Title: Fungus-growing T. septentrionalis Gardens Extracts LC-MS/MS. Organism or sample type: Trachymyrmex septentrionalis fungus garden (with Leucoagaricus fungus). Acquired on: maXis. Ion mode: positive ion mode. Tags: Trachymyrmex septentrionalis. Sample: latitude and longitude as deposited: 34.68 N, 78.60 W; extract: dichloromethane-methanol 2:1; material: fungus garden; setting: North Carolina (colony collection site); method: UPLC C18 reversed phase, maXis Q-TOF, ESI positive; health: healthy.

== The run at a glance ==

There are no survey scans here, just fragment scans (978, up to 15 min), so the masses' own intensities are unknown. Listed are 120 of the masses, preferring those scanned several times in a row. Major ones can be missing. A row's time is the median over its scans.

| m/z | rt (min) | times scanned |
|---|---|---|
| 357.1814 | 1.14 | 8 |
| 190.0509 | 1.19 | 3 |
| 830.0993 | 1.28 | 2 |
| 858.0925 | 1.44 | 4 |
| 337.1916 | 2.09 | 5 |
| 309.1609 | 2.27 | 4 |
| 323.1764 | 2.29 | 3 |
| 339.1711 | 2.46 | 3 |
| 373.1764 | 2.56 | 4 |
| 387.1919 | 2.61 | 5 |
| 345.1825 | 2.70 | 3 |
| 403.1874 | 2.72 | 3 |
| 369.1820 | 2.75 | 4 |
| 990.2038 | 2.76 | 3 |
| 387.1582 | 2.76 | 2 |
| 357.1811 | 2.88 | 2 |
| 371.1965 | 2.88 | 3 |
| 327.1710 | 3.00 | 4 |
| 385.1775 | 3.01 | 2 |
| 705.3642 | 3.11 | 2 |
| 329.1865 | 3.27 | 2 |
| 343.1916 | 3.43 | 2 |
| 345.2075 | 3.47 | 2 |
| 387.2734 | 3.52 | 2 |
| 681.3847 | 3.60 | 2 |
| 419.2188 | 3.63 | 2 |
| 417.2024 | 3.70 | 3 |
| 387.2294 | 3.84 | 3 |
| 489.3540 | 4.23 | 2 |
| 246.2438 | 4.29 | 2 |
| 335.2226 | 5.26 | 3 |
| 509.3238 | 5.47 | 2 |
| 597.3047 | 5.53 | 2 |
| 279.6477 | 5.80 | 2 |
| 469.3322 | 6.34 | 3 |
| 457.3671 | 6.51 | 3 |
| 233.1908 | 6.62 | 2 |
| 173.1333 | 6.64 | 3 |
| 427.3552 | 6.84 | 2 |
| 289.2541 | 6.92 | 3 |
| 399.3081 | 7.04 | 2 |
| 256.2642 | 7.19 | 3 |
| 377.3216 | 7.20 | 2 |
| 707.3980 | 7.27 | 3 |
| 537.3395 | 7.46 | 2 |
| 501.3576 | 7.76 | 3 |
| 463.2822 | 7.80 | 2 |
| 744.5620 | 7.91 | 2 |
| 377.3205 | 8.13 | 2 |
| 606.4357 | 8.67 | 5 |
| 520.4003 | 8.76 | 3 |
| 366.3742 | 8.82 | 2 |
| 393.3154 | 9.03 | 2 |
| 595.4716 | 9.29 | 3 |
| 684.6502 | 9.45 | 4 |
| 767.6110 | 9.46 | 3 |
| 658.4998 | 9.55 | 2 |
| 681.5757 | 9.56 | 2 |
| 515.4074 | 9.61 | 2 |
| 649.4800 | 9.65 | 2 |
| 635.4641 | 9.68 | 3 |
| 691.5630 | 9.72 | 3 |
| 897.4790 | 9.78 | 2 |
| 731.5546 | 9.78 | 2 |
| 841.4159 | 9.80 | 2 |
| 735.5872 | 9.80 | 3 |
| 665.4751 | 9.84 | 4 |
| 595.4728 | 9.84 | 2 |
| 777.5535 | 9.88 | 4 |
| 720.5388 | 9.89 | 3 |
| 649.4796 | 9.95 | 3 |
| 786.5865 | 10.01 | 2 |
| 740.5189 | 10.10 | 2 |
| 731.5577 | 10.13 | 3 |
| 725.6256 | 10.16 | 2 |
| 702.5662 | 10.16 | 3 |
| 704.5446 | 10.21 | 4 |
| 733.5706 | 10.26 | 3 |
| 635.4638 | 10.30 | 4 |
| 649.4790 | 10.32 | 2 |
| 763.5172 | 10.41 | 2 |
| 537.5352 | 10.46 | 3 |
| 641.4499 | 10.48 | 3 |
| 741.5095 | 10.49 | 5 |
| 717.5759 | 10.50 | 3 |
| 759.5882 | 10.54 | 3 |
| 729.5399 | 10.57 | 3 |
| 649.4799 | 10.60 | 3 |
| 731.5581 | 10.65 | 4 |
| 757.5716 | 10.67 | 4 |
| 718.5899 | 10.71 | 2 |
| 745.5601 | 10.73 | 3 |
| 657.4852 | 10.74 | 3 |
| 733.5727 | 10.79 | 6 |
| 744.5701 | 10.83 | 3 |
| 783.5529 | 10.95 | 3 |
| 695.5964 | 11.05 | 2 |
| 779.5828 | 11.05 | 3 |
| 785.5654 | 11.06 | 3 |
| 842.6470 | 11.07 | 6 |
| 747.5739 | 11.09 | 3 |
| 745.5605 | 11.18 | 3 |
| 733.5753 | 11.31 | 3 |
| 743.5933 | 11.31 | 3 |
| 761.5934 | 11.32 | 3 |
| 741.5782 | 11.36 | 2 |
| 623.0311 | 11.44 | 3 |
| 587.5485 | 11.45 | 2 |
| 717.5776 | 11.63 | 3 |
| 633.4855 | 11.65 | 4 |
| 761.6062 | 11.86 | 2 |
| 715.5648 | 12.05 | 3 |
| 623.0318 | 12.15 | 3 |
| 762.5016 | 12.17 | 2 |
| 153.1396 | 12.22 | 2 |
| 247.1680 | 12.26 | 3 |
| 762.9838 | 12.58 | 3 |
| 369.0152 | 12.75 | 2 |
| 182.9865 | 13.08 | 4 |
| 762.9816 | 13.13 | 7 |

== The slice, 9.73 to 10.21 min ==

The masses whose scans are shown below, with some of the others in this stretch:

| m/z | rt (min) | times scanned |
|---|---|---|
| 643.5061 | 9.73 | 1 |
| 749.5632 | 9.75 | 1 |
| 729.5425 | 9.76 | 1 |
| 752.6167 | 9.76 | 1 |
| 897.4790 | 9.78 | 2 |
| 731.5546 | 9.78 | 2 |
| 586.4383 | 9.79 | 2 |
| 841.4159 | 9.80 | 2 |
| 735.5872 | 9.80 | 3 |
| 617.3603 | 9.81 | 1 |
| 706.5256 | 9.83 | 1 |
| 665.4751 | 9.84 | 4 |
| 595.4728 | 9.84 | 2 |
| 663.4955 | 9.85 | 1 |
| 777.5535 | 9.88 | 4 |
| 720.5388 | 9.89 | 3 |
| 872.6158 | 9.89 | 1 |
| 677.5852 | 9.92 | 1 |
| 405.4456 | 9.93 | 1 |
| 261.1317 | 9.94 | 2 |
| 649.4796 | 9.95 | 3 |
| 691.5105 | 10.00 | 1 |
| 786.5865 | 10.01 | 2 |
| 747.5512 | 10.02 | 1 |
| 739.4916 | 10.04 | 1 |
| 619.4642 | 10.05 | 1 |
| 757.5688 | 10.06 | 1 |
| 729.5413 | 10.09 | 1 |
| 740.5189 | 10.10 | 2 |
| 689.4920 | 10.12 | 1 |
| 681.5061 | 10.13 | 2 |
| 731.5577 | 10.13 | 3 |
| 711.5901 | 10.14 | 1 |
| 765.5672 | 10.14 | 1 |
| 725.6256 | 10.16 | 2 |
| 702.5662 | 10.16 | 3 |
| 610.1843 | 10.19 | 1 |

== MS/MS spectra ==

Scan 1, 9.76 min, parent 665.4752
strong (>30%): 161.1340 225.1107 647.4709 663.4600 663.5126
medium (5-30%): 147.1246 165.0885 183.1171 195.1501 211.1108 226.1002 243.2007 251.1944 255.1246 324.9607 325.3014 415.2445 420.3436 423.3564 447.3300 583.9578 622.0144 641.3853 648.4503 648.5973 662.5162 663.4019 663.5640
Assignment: Losses from the precursor: NH3 to 648.4503. Small ions: 147.1246 C5H15N4O+. Formula: undetermined. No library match.

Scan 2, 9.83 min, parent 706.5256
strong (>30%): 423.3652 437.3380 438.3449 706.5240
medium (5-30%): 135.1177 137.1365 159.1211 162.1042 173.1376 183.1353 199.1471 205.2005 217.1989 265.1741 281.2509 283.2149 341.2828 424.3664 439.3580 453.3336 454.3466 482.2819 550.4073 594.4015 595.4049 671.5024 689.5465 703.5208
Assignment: Ion formula probably C41H72NO8+. Estimated probability 0.58.
Assigned peaks: 135.1177 C10H15+; 199.1471 C15H19+; 341.2828 C24H37O+; 423.3652 C30H47O+; 438.3449 C22H48NO7+; 439.3580 C30H47O2+; 550.4073 C32H56NO6+; 594.4015 C33H56NO8+; 706.5240 C41H72NO8+ (precursor)

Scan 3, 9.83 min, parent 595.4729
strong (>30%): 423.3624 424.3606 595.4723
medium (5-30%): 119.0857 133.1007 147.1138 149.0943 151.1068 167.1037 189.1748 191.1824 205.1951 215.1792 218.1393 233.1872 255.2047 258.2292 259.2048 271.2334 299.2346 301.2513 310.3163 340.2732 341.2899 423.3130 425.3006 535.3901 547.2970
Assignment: Small ions: 151.1068 C5H15N2O3+, 119.0857 C9H11+. Formula: undetermined. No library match.

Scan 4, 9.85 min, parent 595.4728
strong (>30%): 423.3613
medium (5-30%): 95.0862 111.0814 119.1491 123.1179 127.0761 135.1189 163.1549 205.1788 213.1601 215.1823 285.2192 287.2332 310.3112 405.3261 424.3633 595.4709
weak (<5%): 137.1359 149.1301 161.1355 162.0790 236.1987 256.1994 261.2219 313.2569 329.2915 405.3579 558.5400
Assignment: Small ions: 163.1549 C6H19N4O+, 127.0761 C7H11O2+, 123.1179 C9H15+, 111.0814 C7H11O+, 95.0862 C7H11+. Formula: undetermined. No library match.

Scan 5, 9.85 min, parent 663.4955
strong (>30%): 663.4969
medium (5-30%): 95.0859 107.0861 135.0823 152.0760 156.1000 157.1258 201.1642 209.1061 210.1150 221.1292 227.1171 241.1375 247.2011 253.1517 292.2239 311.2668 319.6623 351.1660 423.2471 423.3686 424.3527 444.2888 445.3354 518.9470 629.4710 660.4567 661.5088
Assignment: Small ions: 107.0861 C8H11+, 95.0859 C7H11+. Formula: undetermined. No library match.

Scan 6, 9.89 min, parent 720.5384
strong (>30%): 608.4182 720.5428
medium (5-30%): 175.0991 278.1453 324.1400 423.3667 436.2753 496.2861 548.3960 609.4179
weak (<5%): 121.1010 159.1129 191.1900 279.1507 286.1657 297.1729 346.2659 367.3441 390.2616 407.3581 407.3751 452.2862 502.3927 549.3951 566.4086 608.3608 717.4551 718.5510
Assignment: Small ions: 121.1010 C9H13+. Formula: undetermined. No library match.

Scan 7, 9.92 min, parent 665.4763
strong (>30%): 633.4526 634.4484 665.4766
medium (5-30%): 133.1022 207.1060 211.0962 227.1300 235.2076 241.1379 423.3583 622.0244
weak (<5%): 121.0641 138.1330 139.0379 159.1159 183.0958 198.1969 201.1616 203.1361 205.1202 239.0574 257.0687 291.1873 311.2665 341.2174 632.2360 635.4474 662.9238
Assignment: Losses from the precursor: CH4O to 633.4526. Small ions: 133.1022 C10H13+. Formula: undetermined. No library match.

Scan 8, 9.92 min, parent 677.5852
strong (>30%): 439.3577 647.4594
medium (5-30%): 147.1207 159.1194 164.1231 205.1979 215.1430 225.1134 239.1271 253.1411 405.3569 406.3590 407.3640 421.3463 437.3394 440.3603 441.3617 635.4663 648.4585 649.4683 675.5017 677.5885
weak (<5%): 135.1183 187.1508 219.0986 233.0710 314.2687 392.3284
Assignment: Ion formula probably C46H77O3+. Estimated probability 0.60.
Assigned peaks: 215.1430 C15H19O+; 421.3463 C30H45O+; 437.3394 C30H45O2+; 439.3577 C30H47O2+; 677.5885 C46H77O3+ (precursor)

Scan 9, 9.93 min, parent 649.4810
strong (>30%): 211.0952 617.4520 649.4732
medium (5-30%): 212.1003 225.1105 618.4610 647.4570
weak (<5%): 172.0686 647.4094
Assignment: C40H66NaO5+; most likely C40H66O5 as [M+Na]+. No structure assigned. Estimated probability 0.86. Likely class: Prenol lipids.
Assigned peaks: 617.4520 C39H62NaO4+; 618.4610 C39H63NaO4+•; 649.4732 C40H66NaO5+ (precursor)

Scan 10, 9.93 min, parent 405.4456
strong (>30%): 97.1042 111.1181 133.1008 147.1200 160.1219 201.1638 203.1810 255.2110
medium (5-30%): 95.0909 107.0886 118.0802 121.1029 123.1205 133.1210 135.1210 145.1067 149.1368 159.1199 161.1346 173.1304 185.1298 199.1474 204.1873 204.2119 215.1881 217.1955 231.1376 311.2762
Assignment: Small ions: 133.1008 C10H13+, 111.1181 C8H15+. Formula: undetermined. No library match.

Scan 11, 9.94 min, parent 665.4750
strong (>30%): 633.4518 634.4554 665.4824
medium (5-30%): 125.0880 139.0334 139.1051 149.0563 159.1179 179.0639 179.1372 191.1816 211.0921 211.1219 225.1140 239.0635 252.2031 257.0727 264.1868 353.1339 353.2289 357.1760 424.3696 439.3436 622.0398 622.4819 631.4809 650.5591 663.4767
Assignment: Losses from the precursor: CH4O to 633.4518. Small ions: 159.1179 C12H15+. Formula: undetermined. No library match.

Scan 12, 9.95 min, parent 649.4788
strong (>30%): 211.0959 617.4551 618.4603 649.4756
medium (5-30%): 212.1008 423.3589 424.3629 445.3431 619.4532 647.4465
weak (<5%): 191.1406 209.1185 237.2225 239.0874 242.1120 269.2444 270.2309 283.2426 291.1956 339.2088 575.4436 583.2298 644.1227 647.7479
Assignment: C40H66NaO5+; most likely C40H66O5 as [M+Na]+. No structure assigned. Estimated probability 0.85.
Assigned peaks: 191.1406 C11H20NaO+; 423.3589 C28H48NaO+; 445.3431 C30H46NaO+; 617.4551 C39H62NaO4+; 649.4756 C40H66NaO5+ (precursor)

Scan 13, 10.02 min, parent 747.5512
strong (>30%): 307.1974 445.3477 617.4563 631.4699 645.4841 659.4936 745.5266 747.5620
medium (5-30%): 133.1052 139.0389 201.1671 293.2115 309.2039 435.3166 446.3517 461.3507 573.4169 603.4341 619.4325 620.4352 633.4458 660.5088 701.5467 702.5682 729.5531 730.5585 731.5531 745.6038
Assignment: Losses from the precursor: CH2O2 to 701.5467. Formula: undetermined. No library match.

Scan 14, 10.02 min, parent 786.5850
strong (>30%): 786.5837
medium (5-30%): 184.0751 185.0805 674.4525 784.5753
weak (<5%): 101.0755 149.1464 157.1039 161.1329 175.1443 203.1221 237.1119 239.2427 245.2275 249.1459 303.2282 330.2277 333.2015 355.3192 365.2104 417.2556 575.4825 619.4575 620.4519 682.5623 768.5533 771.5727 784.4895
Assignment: Small ions: 161.1329 C12H17+. Formula: undetermined. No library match.

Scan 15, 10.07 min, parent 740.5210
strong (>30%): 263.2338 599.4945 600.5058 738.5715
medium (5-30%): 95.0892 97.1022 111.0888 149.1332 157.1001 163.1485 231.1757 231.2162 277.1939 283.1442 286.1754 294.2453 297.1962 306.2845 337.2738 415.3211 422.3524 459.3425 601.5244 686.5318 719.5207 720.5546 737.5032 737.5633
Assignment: Probably PE 36:4, C41H74NO8P, as [M+H]+. Estimated probability 0.75.
Assigned peaks: 97.1022 C7H13+; 149.1332 C11H17+; 157.1001 C12H13+; 163.1485 C12H19+; 231.1757 C16H23O+; 283.1442 C15H24O3P+; 294.2453 C18H32NO2+; 337.2738 C21H37O3+; 415.3211 C27H43O3+; 601.5244 C39H69O4+

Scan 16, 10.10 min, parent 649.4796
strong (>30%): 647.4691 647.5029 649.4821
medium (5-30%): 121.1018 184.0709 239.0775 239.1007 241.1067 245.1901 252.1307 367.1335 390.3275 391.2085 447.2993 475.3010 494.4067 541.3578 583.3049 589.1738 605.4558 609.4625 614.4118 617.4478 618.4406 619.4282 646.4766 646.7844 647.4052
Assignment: Losses from the precursor: CH5N to 618.4406. Small ions: 121.1018 C9H13+. Formula: undetermined. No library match.

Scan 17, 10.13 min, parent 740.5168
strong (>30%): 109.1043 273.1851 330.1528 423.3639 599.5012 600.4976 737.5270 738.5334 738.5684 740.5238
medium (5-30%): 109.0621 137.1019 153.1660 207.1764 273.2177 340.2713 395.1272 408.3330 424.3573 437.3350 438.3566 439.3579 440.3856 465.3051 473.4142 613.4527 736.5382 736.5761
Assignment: Ion formula probably C41H75NO8P+. A better scan would help confirm this.

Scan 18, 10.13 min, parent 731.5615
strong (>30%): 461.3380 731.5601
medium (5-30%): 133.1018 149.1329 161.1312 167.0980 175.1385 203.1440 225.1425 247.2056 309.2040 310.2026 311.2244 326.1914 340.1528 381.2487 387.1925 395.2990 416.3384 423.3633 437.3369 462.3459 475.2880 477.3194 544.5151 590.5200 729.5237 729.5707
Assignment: Small ions: 149.1329 C11H17+, 133.1018 C10H13+. Formula: undetermined. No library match.

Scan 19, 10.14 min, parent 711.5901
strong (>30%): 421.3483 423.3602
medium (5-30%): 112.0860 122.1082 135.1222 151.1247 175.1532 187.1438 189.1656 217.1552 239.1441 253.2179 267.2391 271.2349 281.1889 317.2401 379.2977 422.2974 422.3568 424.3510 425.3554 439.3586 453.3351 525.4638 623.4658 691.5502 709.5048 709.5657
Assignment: Ion formula probably C46H79O5+. Estimated probability 0.85.
Assigned peaks: 239.1441 C17H19O+; 253.2179 C16H29O2+; 281.1889 C20H25O+; 379.2977 C27H39O+; 421.3483 C30H45O+; 422.3568 C30H46O+•; 423.3602 C30H47O+; 439.3586 C30H47O2+; 453.3351 C30H45O3+; 525.4638 C36H61O2+
Structure candidates for C46H78O5 [M+H]+, most likely first: CCCCC=CCCCCCCCCCC(=O)OCCCC1C(=C(C)C=O)CCC(C)(O)C1(C)CCC=C(C)C(O)CC=C(C)CCC=C(C)C (0.14); other (0.86)

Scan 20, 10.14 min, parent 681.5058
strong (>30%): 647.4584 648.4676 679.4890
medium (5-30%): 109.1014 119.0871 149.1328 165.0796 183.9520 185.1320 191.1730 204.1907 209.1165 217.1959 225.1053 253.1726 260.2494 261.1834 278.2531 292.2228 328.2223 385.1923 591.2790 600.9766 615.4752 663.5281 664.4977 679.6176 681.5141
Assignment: Small ions: 149.1328 C11H17+, 109.1014 C8H13+. Formula: undetermined. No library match.

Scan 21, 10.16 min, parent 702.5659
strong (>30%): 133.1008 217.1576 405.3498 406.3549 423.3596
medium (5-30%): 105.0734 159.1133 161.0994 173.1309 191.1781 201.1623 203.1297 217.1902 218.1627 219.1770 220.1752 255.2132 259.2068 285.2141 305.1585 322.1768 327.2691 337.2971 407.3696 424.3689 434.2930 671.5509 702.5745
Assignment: Ion formula probably C43H76NO6+. A better scan would help confirm this. Estimated probability 0.79.
Assigned peaks: 133.1008 C10H13+; 191.1781 C14H23+; 203.1297 C13H17NO+•; 217.1576 C15H21O+; 259.2068 C18H27O+; 322.1768 C18H26O5+•; 327.2691 C23H35O+; 406.3549 C22H48NO5+; 407.3696 C30H47+; 423.3596 C30H47O+; 424.3689 C30H48O+•; 434.2930 C25H40NO5+; 671.5509 C42H73NO5+•; 702.5745 C43H76NO6+ (precursor)

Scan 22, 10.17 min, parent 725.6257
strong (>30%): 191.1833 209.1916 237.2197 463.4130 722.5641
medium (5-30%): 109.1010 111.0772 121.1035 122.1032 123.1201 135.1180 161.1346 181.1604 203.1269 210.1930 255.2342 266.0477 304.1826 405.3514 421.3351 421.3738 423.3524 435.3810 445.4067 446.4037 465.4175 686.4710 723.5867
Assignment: Small ions: 135.1180 C10H15+, 109.1010 C8H13+. Formula: undetermined. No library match.

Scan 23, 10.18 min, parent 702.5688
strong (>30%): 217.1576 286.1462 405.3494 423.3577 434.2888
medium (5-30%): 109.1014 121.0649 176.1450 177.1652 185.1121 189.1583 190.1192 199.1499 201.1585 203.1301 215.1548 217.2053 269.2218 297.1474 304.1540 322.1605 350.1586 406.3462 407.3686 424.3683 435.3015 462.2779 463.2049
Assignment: Ion formula probably C43H76NO6+. A better scan would help confirm this.

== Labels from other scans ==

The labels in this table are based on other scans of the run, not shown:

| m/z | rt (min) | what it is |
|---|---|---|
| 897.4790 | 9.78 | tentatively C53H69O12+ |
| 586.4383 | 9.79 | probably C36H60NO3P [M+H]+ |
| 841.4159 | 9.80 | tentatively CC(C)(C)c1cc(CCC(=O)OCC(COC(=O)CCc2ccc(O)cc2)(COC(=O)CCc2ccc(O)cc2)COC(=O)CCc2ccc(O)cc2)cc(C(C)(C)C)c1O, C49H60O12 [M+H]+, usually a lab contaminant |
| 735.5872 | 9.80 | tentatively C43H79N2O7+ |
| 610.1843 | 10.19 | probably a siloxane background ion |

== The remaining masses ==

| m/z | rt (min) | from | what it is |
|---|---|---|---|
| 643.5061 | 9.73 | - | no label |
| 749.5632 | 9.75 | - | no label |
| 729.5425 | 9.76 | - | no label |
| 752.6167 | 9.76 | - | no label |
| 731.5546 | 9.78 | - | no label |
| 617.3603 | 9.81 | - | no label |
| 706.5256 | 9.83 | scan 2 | tentatively C41H72NO8+ |
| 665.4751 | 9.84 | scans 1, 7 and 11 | no label |
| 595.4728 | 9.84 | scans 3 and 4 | no label |
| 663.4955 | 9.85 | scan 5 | no label |
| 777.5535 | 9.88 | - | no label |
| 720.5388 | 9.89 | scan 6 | no label |
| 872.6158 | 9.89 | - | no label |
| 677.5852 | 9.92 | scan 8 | tentatively C46H77O3+ |
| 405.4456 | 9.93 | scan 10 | no label |
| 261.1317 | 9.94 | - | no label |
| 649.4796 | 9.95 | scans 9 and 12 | probably C40H66O5 [M+Na]+ |
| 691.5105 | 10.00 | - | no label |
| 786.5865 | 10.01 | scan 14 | no label |
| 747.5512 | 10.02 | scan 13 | no label |
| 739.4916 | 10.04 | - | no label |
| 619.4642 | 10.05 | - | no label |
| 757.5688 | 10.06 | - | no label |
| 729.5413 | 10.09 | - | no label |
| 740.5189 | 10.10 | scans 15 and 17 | likely PE 36:4, C41H74NO8P [M+H]+ |
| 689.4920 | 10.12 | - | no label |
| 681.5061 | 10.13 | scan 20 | no label |
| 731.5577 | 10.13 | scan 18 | no label |
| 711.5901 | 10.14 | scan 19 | tentatively C46H79O5+ |
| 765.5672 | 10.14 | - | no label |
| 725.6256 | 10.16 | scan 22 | no label |
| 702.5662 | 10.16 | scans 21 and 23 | tentatively C43H76NO6+ |